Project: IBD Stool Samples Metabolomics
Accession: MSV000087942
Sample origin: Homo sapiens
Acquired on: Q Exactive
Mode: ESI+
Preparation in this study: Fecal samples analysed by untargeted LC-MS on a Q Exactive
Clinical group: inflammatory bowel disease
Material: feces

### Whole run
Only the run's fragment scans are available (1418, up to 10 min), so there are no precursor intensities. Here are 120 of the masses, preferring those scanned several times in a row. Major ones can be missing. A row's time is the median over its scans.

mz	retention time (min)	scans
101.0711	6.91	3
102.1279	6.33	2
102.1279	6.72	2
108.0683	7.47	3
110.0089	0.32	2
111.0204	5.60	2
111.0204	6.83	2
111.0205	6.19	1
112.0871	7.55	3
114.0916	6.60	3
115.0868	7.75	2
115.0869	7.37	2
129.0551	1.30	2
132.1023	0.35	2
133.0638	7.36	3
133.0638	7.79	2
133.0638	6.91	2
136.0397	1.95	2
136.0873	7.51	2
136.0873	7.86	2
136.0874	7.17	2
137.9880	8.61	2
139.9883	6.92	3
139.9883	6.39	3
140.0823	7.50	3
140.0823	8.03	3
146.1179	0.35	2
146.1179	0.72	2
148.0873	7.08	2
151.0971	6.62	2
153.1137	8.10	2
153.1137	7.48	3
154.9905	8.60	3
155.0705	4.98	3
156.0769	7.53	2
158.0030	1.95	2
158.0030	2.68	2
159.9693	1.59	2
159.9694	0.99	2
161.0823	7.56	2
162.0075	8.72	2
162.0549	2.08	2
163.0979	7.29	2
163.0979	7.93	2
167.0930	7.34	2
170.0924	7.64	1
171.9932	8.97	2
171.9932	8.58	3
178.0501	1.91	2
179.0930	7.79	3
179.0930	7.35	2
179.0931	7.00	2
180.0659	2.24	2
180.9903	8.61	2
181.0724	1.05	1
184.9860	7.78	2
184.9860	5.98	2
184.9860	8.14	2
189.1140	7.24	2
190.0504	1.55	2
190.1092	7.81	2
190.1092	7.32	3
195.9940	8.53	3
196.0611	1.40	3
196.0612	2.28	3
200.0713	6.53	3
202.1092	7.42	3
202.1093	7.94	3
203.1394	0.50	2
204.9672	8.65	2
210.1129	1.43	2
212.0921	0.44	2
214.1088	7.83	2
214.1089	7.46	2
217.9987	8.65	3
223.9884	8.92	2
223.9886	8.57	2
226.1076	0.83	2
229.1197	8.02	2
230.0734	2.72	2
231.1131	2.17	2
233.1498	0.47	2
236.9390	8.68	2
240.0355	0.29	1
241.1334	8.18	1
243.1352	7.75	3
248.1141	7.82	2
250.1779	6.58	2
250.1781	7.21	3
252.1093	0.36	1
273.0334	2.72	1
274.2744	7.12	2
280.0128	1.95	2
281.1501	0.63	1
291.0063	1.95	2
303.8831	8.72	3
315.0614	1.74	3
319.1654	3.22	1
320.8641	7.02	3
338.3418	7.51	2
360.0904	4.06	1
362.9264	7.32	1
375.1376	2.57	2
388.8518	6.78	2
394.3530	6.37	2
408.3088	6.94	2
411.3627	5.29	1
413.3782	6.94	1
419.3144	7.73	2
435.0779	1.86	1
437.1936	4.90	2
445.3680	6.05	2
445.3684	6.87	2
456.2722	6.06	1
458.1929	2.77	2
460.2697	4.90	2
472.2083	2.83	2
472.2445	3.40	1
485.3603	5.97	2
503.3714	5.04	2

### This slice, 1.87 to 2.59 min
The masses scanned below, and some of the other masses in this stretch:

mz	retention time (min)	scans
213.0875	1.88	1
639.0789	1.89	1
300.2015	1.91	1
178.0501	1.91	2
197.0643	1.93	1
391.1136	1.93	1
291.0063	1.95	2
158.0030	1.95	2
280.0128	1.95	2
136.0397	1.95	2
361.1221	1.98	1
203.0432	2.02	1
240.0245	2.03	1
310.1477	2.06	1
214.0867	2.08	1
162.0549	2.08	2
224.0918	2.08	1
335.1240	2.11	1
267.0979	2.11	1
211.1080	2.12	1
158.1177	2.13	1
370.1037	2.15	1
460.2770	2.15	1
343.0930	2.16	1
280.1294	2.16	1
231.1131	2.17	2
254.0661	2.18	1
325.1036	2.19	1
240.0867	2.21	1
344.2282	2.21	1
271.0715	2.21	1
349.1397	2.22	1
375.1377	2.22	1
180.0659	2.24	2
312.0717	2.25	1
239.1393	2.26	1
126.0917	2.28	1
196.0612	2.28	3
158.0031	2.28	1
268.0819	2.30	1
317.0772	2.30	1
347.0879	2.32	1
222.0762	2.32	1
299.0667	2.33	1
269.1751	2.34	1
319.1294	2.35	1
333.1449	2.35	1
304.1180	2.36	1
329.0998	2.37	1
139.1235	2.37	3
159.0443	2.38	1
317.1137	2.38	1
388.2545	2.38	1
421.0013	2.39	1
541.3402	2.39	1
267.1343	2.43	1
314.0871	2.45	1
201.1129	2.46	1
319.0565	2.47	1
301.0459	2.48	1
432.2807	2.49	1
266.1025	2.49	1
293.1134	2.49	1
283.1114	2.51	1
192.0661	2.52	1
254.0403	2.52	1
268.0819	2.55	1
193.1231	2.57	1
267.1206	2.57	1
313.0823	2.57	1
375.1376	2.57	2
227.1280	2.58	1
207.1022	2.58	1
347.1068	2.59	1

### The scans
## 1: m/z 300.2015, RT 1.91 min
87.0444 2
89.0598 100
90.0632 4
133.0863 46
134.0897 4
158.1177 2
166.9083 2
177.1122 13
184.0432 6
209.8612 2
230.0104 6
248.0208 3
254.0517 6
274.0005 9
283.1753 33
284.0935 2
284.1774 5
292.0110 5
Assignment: [M+NH4]+ of C12H26O7: Hexaethylene glycol, OCCOCCOCCOCCOCCOCCO. Estimated probability 0.91. Class: Organooxygen compounds.
Peak formulas, by exact mass:
89.0598 = C4H9O2+ (*CCOCCO)
133.0863 = C6H13O3+ (*CCOCCOCCO)
283.1753 = C12H27O7+ (loss of NH3)
Structure candidates for C12H26O7 [M+NH4]+, most likely first:
Hexaethylene glycol, OCCOCCOCCOCCOCCOCCO (0.91)
none of these (0.09)

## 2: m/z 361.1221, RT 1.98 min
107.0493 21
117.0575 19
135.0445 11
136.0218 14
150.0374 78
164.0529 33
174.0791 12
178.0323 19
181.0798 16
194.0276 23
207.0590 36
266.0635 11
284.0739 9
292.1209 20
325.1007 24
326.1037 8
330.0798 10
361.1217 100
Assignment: C18H21N2O4S+; most likely C18H20N2O4S as [M+H]+. No structure assigned. Estimated probability 0.76.
Peak formulas, by exact mass:
107.0493 = C7H7O+
117.0575 = C8H7N+•
135.0445 = C8H7O2+
136.0218 = C7H6NS+
150.0374 = C8H8NS+
164.0529 = C9H10NS+
174.0791 = C10H10N2O+•
178.0323 = C9H8NOS+
181.0798 = C9H13N2S+
194.0276 = C9H8NO2S+
207.0590 = C10H11N2OS+
266.0635 = C16H12NOS+
284.0739 = C16H14NO2S+ (loss of C2H7NO2)
292.1209 = C18H16N2O2+•
325.1007 = C18H17N2O2S+ (loss of 2 H2O)
330.0798 = C17H16NO4S+ (loss of CH5N)
361.1217 = precursor

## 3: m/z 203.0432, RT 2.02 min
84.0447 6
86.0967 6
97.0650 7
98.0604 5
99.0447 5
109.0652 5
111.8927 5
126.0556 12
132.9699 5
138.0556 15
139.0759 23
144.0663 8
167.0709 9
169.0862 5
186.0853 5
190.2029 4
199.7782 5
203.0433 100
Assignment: Ion formula C8H8N2NaO3+; adduct and structure open. Another ion of the same compound would help confirm this.

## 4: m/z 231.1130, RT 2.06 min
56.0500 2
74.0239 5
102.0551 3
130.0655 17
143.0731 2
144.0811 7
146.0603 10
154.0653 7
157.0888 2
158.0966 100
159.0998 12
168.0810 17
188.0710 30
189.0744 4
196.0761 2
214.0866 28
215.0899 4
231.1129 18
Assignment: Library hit: Tetrahydroharman-3-carboxylic acid; C13H14N2O2; [M+H]+; CC1NC(C(=O)O)Cc2c1[nH]c1ccccc21. Belongs to Alkaloids and derivatives / Harmala alkaloids.
Peak formulas, by exact mass:
56.0500 = C3H6N+
74.0239 = C2H4NO2+
102.0551 = C4H8NO2+
130.0655 = C9H8N+ indolylmethyl (quinolinium)
144.0811 = C10H10N+ (loss of C3H5NO2)
146.0603 = C9H8NO+ (loss of C4H7NO)
154.0653 = C11H8N+ (loss of C2H7NO2)
158.0966 = C11H12N+ (loss of C2H3NO2)
168.0810 = C12H10N+ (loss of CH5NO2)
188.0710 = C11H10NO2+ (loss of C2H5N)
196.0761 = C13H10NO+ (loss of H2O + NH3)
214.0866 = C13H12NO2+ (loss of NH3)
231.1129 = precursor

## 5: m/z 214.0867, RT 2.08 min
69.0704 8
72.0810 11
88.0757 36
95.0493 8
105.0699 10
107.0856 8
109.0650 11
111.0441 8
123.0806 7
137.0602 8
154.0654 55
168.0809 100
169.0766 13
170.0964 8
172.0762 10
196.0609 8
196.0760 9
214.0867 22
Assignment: Ion formula C13H12NO2+; adduct and structure open. Estimated probability 0.99.
Peak formulas, by exact mass:
95.0493 = C6H7O+
105.0699 = C8H9+
109.0650 = C7H9O+
111.0441 = C6H7O2+
137.0602 = C8H9O2+ (loss of C5H3N)
154.0654 = C11H8N+ (loss of C2H4O2)
168.0809 = C12H10N+ (loss of CH2O2)
170.0964 = C12H12N+ (loss of CO2)
172.0762 = C11H10NO+ (loss of C2H2O)
196.0760 = C13H10NO+ (loss of H2O)
214.0867 = precursor

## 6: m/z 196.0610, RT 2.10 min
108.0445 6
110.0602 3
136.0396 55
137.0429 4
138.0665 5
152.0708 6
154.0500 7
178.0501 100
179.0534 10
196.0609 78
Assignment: [M+H]+, C9H9NO4, CC(=O)Nc1ccc(O)c(C(=O)O)c1, N-Acetyl Mesalazine [level 2]. Class: Benzene and substituted derivatives.
Peak formulas, by exact mass:
108.0445 = C6H6NO+ (loss of C3H4O3)
136.0396 = C7H6NO2+ (loss of C2H4O2)
152.0708 = C8H10NO2+ (loss of CO2)
154.0500 = C7H8NO3+ (loss of C2H2O)
178.0501 = C9H8NO3+ (loss of H2O)
196.0609 = precursor

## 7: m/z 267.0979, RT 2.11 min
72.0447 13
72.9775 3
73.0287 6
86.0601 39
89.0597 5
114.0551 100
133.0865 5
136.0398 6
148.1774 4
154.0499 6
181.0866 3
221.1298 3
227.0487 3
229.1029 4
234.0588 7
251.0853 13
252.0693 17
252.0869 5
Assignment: C12H15N2O5+; most likely C12H14N2O5 as [M+H]+. No structure assigned. Estimated probability 0.83. Class: Benzene and substituted derivatives.
Peak formulas, by exact mass:
72.0447 = C3H6NO+
73.0287 = C3H5O2+
86.0601 = C4H8NO+
89.0597 = C4H9O2+
114.0551 = C5H8NO2+
136.0398 = C7H6NO2+
154.0499 = C7H8NO3+
Structure candidates for C12H14N2O5 [M+H]+, most likely first:
CC(=O)N(C)CC(=O)Nc1ccc(O)cc1C(=O)O (0.13)
CC(=O)N(C)CC(=O)Nc1ccc(C(=O)O)c(O)c1 (0.12)
CC(=O)N(C)CC(=O)Nc1ccc(C(=O)O)cc1O (0.07)
CC(=O)N(C)CC(=O)Nc1cc(C(=O)O)ccc1O (0.05)
CC(=O)N(C)CC(=O)Nc1ccc(O)c(C(=O)O)c1 (0.03)
none of these (0.60)

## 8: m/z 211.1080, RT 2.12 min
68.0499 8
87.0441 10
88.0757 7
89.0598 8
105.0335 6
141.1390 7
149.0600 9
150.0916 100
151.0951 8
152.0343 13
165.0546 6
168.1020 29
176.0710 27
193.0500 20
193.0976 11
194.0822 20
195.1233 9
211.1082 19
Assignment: C10H15N2O3+; most likely C10H14N2O3 as [M+H]+. No structure assigned. Estimated probability 0.91.
Peak formulas, by exact mass:
68.0499 = C4H6N+
87.0441 = C4H7O2+
88.0757 = C4H10NO+
89.0598 = C4H9O2+
105.0335 = C7H5O+
149.0600 = C9H9O2+ (loss of CH6N2O)
150.0916 = C9H12NO+ (loss of CH3NO2)
152.0343 = C7H6NO3+ (loss of C3H9N)
165.0546 = C9H9O3+ (loss of CH6N2)
168.1020 = C9H14NO2+ (loss of HNCO)
176.0710 = C10H10NO2+ (loss of H2O + NH3)
193.0976 = C10H13N2O2+ (loss of H2O)
194.0822 = C10H12NO3+ (loss of NH3)
211.1082 = precursor
Structure candidates for C10H14N2O3 [M+H]+, most likely first:
NC(=O)c1ccn(CCCCC(=O)O)c1 (in silico) (0.10)
none of these (0.90)

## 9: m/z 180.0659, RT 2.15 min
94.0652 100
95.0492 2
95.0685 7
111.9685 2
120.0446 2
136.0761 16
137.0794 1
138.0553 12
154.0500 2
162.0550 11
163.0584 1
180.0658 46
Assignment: [M+H]+, C9H9NO3, CC(=O)Nc1ccc(C(=O)O)cc1, 4-Acetamidobenzoic acid [level 2]. Compound class: Benzenoids > Benzene and substituted derivatives.
Peak formulas, by exact mass:
94.0652 = C6H8N+ (loss of C3H2O3)
120.0446 = C7H6NO+ (loss of C2H4O2)
136.0761 = C8H10NO+ (loss of CO2)
138.0553 = C7H8NO2+ (loss of C2H2O)
162.0550 = C9H8NO2+ (loss of H2O)
180.0658 = precursor

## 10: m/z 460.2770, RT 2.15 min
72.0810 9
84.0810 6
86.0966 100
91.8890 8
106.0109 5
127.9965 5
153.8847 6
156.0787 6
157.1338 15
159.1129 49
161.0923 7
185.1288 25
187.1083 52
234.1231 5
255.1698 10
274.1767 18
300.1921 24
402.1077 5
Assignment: C20H38N5O7+; most likely C20H37N5O7 as [M+H]+. No structure assigned. Estimated probability 0.95. Class: Carboxylic acids and derivatives.
Peak formulas, by exact mass:
72.0810 = C4H10N+
84.0810 = C5H10N+
86.0966 = C5H12N+
157.1338 = C8H17N2O+
159.1129 = C7H15N2O2+
161.0923 = C6H13N2O3+
185.1288 = C9H17N2O2+
187.1083 = C8H15N2O3+
274.1767 = C12H24N3O4+
300.1921 = C14H26N3O4+
Structure candidates for C20H37N5O7 [M+H]+, most likely first:
CCC(C)C(NC(=O)C(NC(=O)C(N)CO)C(C)C)C(=O)NC(C)C(=O)NC(C)C(=O)O (in silico) (0.11)
none of these (0.89)

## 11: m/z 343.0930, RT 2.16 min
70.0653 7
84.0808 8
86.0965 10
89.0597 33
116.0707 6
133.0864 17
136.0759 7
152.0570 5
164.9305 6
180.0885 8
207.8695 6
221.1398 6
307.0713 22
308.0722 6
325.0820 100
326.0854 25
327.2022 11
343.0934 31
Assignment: Ion formula C17H15N2O6+; adduct and structure open. Estimated probability 0.95.
Peak formulas, by exact mass:
70.0653 = C4H8N+
136.0759 = C8H10NO+
307.0713 = C17H11N2O4+ (loss of 2 H2O)
325.0820 = C17H13N2O5+ (loss of H2O)
343.0934 = precursor

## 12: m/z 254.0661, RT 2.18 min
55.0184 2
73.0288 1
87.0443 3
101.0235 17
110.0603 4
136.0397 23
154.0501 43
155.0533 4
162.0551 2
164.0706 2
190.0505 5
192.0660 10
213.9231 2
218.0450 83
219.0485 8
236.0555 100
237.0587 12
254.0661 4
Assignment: C11H12NO6+; most likely C11H11NO6 as [M+H]+. No structure assigned. Estimated probability 1.00. Class: Benzene and substituted derivatives.
Peak formulas, by exact mass:
101.0235 = C4H5O3+
136.0397 = C7H6NO2+
154.0501 = C7H8NO3+
190.0505 = C10H8NO3+ (loss of CH2O2 + H2O)
192.0660 = C10H10NO3+ (loss of CH2O3)
218.0450 = C11H8NO4+ (loss of 2 H2O)
236.0555 = C11H10NO5+ (loss of H2O)
254.0661 = precursor
Structure candidates for C11H11NO6 [M+H]+, most likely first:
5-(3-carboxypropanoylamino)-2-hydroxybenzoic acid, O=C(O)CCC(=O)Nc1ccc(O)c(C(=O)O)c1 (0.49)
4-(3-carboxypropanoylamino)-2-hydroxybenzoic acid, O=C(O)CCC(=O)Nc1ccc(C(=O)O)c(O)c1 (0.12)
none of these (0.39)

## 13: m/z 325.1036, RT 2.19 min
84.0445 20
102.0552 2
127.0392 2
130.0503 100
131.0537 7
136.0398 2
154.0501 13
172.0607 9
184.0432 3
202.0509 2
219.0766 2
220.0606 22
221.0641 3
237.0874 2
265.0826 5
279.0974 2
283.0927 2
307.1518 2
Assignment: C14H17N2O7+; most likely C14H16N2O7 as [M+H]+. No structure assigned. Estimated probability 0.99. Class: Carboxylic acids and derivatives.
Peak formulas, by exact mass:
84.0445 = C4H6NO+
130.0503 = C5H8NO3+
154.0501 = C7H8NO3+
172.0607 = C7H10NO4+
220.0606 = C11H10NO4+
265.0826 = C12H13N2O5+ (loss of C2H4O2)
Structure candidates for C14H16N2O7 [M+H]+, most likely first:
CC(=O)NC(CCC(=O)Nc1ccc(O)c(C(=O)O)c1)C(=O)O (in silico) (0.15)
CC(=O)NC(CCC(=O)Nc1cc(O)cc(C(=O)O)c1)C(=O)O (in silico) (0.03)
none of these (0.82)

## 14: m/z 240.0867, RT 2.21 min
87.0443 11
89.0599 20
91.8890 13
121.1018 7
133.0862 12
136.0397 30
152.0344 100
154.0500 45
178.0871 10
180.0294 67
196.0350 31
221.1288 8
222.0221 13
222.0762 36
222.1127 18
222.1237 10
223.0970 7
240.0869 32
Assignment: C11H14NO5+; most likely C11H13NO5 as [M+H]+. No structure assigned. Estimated probability 0.96. Class: Benzene and substituted derivatives.
Peak formulas, by exact mass:
87.0443 = C4H7O2+
89.0599 = C4H9O2+
121.1018 = C9H13+
136.0397 = C7H6NO2+
152.0344 = C7H6NO3+ (loss of C4H8O2)
154.0500 = C7H8NO3+ (loss of C4H6O2)
178.0871 = C10H12NO2+ (loss of CH2O3)
180.0294 = C8H6NO4+ (loss of C3H8O)
222.0762 = C11H12NO4+ (loss of H2O)
240.0869 = precursor
Structure candidates for C11H13NO5 [M+H]+, most likely first:
CC(O)CC(=O)Nc1ccc(O)c(C(=O)O)c1 (in silico) (0.08)
O=C(CCCO)Nc1ccc(O)c(C(=O)O)c1 (in silico) (0.07)
none of these (0.85)

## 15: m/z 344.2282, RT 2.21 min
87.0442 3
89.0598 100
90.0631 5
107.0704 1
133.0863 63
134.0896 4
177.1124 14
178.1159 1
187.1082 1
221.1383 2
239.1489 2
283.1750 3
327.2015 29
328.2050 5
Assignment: [M+NH4]+ of C14H30O8: heptaethylene glycol, OCCOCCOCCOCCOCCOCCOCCO. Estimated probability 0.96. Class: Organooxygen compounds.
Peak formulas, by exact mass:
89.0598 = C4H9O2+ (*CCOCCO)
133.0863 = C6H13O3+ (*CCOCCOCCO)
177.1124 = C8H17O4+ (*CCOCCOCCOCCO)
327.2015 = C14H31O8+ (loss of NH3)
Structure candidates for C14H30O8 [M+NH4]+, most likely first:
heptaethylene glycol, OCCOCCOCCOCCOCCOCCOCCO (0.96)
none of these (0.04)

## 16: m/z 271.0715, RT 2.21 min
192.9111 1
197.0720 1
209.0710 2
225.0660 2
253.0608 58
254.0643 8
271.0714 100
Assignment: C14H11N2O4+; most likely C14H10N2O4 as [M+H]+. No structure assigned. Estimated probability 0.97.
Peak formulas, by exact mass:
253.0608 = C14H9N2O3+ (loss of H2O)
271.0714 = precursor

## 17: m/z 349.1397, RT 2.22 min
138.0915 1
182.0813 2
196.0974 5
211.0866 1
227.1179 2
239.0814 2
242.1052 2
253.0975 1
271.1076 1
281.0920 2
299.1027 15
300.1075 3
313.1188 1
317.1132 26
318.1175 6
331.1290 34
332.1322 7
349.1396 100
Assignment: C17H21N2O6+; most likely C17H20N2O6 as [M+H]+. No structure assigned. Estimated probability 0.86.
Peak formulas, by exact mass:
182.0813 = C9H12NO3+
196.0974 = C10H14NO3+
227.1179 = C14H15N2O+
239.0814 = C14H11N2O2+
253.0975 = C15H13N2O2+
271.1076 = C15H15N2O3+ (loss of C2H6O3)
281.0920 = C16H13N2O3+
299.1027 = C16H15N2O4+
317.1132 = C16H17N2O5+ (loss of CH4O)
331.1290 = C17H19N2O5+ (loss of H2O)
349.1396 = precursor

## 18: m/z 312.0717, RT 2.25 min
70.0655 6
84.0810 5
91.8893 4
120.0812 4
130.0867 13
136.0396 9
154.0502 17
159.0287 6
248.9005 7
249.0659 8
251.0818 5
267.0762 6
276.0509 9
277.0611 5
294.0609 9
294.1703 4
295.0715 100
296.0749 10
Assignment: Tentative composition C13H14NO8+.

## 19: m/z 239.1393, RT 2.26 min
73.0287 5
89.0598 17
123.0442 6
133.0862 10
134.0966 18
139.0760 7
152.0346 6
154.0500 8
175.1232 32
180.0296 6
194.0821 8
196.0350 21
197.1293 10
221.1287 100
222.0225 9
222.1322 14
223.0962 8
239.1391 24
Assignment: Ion formula C12H19N2O3+; adduct and structure open. Estimated probability 0.99.
Peak formulas, by exact mass:
73.0287 = C3H5O2+
123.0442 = C7H7O2+
134.0966 = C9H12N+
139.0760 = C8H11O2+
152.0346 = C7H6NO3+ (loss of C5H13N)
154.0500 = C7H8NO3+ (loss of C5H11N)
175.1232 = C11H15N2+ (loss of CH2O2 + H2O)
194.0821 = C10H12NO3+ (loss of C2H7N)
197.1293 = C10H17N2O2+ (loss of C2H2O)
221.1287 = C12H17N2O2+ (loss of H2O)
239.1391 = precursor

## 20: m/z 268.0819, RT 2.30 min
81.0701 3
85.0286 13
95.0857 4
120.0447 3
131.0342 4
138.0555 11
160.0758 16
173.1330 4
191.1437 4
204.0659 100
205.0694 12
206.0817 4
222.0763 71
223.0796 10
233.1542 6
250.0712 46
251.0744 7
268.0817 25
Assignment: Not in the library, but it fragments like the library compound (O=C(O)CCC(Nc1ccc(O)cc1)C(=O)O) offset by +27.9949 = +CO. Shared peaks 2, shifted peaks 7. Likely C12H13NO6, observed as [M+H]+. The formula is firmer than the structure.
Peak formulas, by exact mass:
85.0286 = C4H5O2+
131.0342 = C5H7O4+
138.0555 = C7H8NO2+
204.0659 = C11H10NO3+ (loss of CH2O2 + H2O)
222.0763 = C11H12NO4+ (loss of CH2O2)
250.0712 = C12H12NO5+ (loss of H2O)
268.0817 = precursor

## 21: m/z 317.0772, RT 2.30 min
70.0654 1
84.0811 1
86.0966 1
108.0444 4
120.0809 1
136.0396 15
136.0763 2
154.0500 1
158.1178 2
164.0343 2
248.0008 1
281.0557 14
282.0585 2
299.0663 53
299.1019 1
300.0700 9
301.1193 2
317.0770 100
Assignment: C15H13N2O6+; most likely C15H12N2O6 as [M+H]+. No structure assigned. Estimated probability 0.98. Class: Benzene and substituted derivatives.
Peak formulas, by exact mass:
108.0444 = C6H6NO+
136.0396 = C7H6NO2+
281.0557 = C15H9N2O4+ (loss of 2 H2O)
299.0663 = C15H11N2O5+ (loss of H2O)
317.0770 = precursor

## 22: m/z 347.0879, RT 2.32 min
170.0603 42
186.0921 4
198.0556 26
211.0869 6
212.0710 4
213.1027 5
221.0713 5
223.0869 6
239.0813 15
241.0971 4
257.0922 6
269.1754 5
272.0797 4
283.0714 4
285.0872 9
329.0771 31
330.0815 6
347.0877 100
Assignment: C16H15N2O7+; most likely C16H14N2O7 as [M+H]+. No structure assigned. Estimated probability 0.84.
Peak formulas, by exact mass:
170.0603 = C11H8NO+
186.0921 = C12H12NO+
198.0556 = C12H8NO2+
211.0869 = C13H11N2O+
212.0710 = C13H10NO2+
213.1027 = C13H13N2O+
221.0713 = C14H9N2O+
223.0869 = C14H11N2O+
239.0813 = C14H11N2O2+
241.0971 = C14H13N2O2+
257.0922 = C14H13N2O3+ (loss of C2H2O4)
283.0714 = C15H11N2O4+ (loss of CH2O2 + H2O)
285.0872 = C15H13N2O4+ (loss of CH2O3)
329.0771 = C16H13N2O6+ (loss of H2O)
347.0877 = precursor

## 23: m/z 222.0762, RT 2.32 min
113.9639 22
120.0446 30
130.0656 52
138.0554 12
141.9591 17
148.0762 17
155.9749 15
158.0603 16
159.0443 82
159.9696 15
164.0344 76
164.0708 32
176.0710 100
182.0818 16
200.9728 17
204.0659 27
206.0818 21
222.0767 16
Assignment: Ion formula C11H12NO4+; adduct and structure open. Estimated probability 0.99.
Peak formulas, by exact mass:
120.0446 = C7H6NO+
130.0656 = C9H8N+ (loss of C2H4O4)
138.0554 = C7H8NO2+ (loss of C4H4O2)
148.0762 = C9H10NO+ (loss of C2H2O3)
158.0603 = C10H8NO+ (loss of CH2O2 + H2O)
159.0443 = C10H7O2+ (loss of CH5NO2)
164.0344 = C8H6NO3+ (loss of C3H6O)
164.0708 = C9H10NO2+ (loss of C2H2O2)
176.0710 = C10H10NO2+ (loss of CH2O2)
204.0659 = C11H10NO3+ (loss of H2O)
222.0767 = precursor

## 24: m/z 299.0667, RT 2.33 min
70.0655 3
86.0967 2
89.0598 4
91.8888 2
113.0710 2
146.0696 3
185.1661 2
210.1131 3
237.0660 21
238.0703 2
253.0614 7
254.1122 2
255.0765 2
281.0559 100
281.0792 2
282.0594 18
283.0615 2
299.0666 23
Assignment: Comes out with scan 21, and together they fit one molecule, C15H12N2O6, as [M+H]+ there and [M+H-H2O]+ here. That would make the ion C15H11N2O5+.
Peak formulas, by exact mass:
237.0660 = C14H9N2O2+ (loss of CH2O3)
253.0614 = C14H9N2O3+ (loss of CH2O2)
281.0559 = C15H9N2O4+ (loss of H2O)
299.0666 = precursor

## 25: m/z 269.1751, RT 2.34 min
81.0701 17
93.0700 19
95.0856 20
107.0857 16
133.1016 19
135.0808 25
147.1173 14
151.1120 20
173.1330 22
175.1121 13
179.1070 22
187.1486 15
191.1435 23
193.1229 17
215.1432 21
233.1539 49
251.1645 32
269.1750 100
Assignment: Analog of Verrucarol (CC1=CC2OC3CC(O)C(C)(C2(CO)CC1)C31CO1); mass difference +2.0157, +H2. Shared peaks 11, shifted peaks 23. Formula C15H24O4, [M+H]+. Treat the relationship as a lead only.
Peak formulas, by exact mass:
81.0701 = C6H9+
93.0700 = C7H9+
95.0856 = C7H11+
107.0857 = C8H11+
133.1016 = C10H13+
135.0808 = C9H11O+
147.1173 = C11H15+
173.1330 = C13H17+
175.1121 = C12H15O+
187.1486 = C14H19+
191.1435 = C13H19O+ (loss of C2H6O3)
215.1432 = C15H19O+ (loss of 3 H2O)
233.1539 = C15H21O2+ (loss of 2 H2O)
251.1645 = C15H23O3+ (loss of H2O)
269.1750 = precursor

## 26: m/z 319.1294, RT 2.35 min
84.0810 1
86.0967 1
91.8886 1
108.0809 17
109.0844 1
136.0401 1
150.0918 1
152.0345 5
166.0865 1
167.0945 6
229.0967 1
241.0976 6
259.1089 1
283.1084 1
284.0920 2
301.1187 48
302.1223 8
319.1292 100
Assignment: Tentative composition C16H19N2O5+. Another ion of the same compound would help confirm this. Estimated probability 0.69.
Peak formulas, by exact mass:
108.0809 = C7H10N+
152.0345 = C7H6NO3+
167.0945 = C9H13NO2+•
241.0976 = C14H13N2O2+ (loss of C2H6O3)
284.0920 = C16H14NO4+ (loss of H2O + NH3)
301.1187 = C16H17N2O4+ (loss of H2O)
319.1292 = precursor

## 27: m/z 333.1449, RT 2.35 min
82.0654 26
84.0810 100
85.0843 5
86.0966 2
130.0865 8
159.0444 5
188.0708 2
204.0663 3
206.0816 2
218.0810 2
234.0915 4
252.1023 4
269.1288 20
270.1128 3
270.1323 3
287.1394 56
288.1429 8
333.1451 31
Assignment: Formula only (level 4): C17H20N2O5, [M+H]+.
Peak formulas, by exact mass:
82.0654 = C5H8N+
84.0810 = C5H10N+
130.0865 = C6H12NO2+
159.0444 = C10H7O2+
252.1023 = C16H14NO2+
269.1288 = C16H17N2O2+ (loss of CH2O2 + H2O)
287.1394 = C16H19N2O3+ (loss of CH2O2)
333.1451 = precursor

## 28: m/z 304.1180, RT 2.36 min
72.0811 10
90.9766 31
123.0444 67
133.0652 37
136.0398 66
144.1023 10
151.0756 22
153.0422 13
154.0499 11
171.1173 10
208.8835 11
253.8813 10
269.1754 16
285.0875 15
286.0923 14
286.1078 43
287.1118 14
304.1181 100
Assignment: Ion formula C16H18NO5+; adduct and structure open. Estimated probability 0.96.
Peak formulas, by exact mass:
72.0811 = C4H10N+
123.0444 = C7H7O2+
133.0652 = C9H9O+
136.0398 = C7H6NO2+
151.0756 = C9H11O2+
153.0422 = C7H7NO3+•
154.0499 = C7H8NO3+
171.1173 = C13H15+
286.1078 = C16H16NO4+ (loss of H2O)
304.1181 = precursor

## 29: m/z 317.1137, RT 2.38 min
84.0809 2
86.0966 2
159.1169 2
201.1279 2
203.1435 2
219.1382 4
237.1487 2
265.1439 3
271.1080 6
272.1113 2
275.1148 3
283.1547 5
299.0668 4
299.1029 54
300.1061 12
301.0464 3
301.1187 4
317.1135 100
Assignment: Tentative composition C16H17N2O5+. Estimated probability 0.68.
Peak formulas, by exact mass:
84.0809 = C5H10N+
159.1169 = C12H15+
271.1080 = C15H15N2O3+ (loss of CH2O2)
299.1029 = C16H15N2O4+ (loss of H2O)
317.1135 = precursor

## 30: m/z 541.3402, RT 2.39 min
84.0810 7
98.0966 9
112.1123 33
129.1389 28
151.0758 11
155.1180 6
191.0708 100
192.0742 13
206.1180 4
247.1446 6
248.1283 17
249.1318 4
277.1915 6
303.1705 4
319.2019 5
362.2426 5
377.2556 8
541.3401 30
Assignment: C30H45N4O5+; most likely C30H44N4O5 as [M+H]+. No structure assigned. Estimated probability 0.90.
Peak formulas, by exact mass:
84.0810 = C5H10N+
98.0966 = C6H12N+
112.1123 = C7H14N+
129.1389 = C7H17N2+
151.0758 = C9H11O2+
155.1180 = C8H15N2O+
191.0708 = C11H11O3+
206.1180 = C12H16NO2+
247.1446 = C14H19N2O2+
248.1283 = C14H18NO3+
277.1915 = C16H25N2O2+
319.2019 = C18H27N2O3+
377.2556 = C20H33N4O3+
541.3401 = precursor

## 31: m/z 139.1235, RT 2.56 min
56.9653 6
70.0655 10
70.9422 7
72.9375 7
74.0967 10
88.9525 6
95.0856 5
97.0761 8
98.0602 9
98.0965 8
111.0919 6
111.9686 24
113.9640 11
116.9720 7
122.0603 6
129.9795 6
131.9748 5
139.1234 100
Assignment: Tentative composition C8H15N2+. This spectrum alone may not be enough to confirm it.

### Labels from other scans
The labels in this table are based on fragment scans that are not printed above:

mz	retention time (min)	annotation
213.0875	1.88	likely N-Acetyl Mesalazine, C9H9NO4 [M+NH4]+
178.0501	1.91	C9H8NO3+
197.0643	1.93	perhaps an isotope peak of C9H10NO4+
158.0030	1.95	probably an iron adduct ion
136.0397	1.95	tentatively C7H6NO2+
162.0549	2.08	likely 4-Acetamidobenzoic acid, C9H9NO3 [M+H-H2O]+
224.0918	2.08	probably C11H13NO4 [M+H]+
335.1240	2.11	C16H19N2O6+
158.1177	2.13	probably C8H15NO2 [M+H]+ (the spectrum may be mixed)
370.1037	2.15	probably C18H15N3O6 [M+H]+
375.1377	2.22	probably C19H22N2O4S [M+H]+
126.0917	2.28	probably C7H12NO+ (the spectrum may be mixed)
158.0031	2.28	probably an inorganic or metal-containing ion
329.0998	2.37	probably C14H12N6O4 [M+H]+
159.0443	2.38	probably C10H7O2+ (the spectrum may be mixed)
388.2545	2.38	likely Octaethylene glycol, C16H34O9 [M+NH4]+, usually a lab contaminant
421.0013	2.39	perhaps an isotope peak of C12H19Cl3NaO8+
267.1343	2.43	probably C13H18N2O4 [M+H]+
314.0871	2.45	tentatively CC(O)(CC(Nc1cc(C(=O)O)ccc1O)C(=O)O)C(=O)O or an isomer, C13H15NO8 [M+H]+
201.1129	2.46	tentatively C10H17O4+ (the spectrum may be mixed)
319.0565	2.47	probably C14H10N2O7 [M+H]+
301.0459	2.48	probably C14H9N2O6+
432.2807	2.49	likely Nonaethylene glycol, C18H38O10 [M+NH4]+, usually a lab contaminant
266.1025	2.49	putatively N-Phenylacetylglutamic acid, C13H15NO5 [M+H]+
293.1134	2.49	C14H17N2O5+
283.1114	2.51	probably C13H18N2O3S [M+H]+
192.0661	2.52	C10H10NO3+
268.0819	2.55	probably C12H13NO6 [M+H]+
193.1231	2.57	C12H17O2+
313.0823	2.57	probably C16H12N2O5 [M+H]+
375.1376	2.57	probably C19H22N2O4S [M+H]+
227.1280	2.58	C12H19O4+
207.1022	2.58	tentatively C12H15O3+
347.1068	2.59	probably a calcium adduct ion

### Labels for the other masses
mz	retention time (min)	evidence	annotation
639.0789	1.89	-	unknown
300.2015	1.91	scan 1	Hexaethylene glycol, C12H26O7 [M+NH4]+, usually a lab contaminant
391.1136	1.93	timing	probably [2M+H]+ of the molecule that gives 213.0875 (likely N-Acetyl Mesalazine)
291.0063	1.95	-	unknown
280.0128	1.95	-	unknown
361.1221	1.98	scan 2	probably C18H20N2O4S [M+H]+
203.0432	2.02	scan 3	probably C8H8N2NaO3+
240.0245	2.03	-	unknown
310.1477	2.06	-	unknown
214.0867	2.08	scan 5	C13H12NO2+
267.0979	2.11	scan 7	probably C12H14N2O5 [M+H]+
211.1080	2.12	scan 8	probably C10H14N2O3 [M+H]+
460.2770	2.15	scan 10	probably C20H37N5O7 [M+H]+
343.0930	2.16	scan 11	C17H15N2O6+
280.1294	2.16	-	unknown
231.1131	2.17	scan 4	putatively Tetrahydroharman-3-carboxylic acid, C13H14N2O2 [M+H]+
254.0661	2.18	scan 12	probably C11H11NO6 [M+H]+
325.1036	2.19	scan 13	probably C14H16N2O7 [M+H]+
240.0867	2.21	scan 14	probably C11H13NO5 [M+H]+
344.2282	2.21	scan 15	heptaethylene glycol, C14H30O8 [M+NH4]+, usually a lab contaminant
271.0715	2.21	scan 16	probably C14H10N2O4 [M+H]+
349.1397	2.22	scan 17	probably C17H20N2O6 [M+H]+
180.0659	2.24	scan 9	putatively 4-Acetamidobenzoic acid, C9H9NO3 [M+H]+
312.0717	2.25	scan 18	tentatively C13H14NO8+
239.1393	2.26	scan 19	C12H19N2O3+
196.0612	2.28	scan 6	putatively N-Acetyl Mesalazine, C9H9NO4 [M+H]+
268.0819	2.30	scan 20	probably C12H13NO6 [M+H]+
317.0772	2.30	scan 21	probably C15H12N2O6 [M+H]+
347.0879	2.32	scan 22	probably C16H14N2O7 [M+H]+
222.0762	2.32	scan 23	C11H12NO4+
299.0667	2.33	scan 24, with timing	probably [M+H-H2O]+ of the molecule that gives 317.0772 (C15H12N2O6)
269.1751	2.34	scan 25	probably C15H24O4 [M+H]+
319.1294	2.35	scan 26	tentatively C16H19N2O5+
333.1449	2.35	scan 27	probably C17H20N2O5 [M+H]+
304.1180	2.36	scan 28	C16H18NO5+
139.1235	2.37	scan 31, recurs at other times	tentatively C8H15N2+ (perhaps background, or a peak's tail)
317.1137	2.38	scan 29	tentatively C16H17N2O5+
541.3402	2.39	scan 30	probably C30H44N4O5 [M+H]+
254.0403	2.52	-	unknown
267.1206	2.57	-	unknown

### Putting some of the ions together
- At 1.88 min, 2 masses probably come from one molecule, likely N-Acetyl Mesalazine (C9H9NO4): 213.0875 [M+NH4]+ and 391.1136 [2M+H]+.
- At 2.30 min, 2 masses probably come from one molecule, C15H12N2O6: 317.0772 [M+H]+ and 299.0667 [M+H-H2O]+.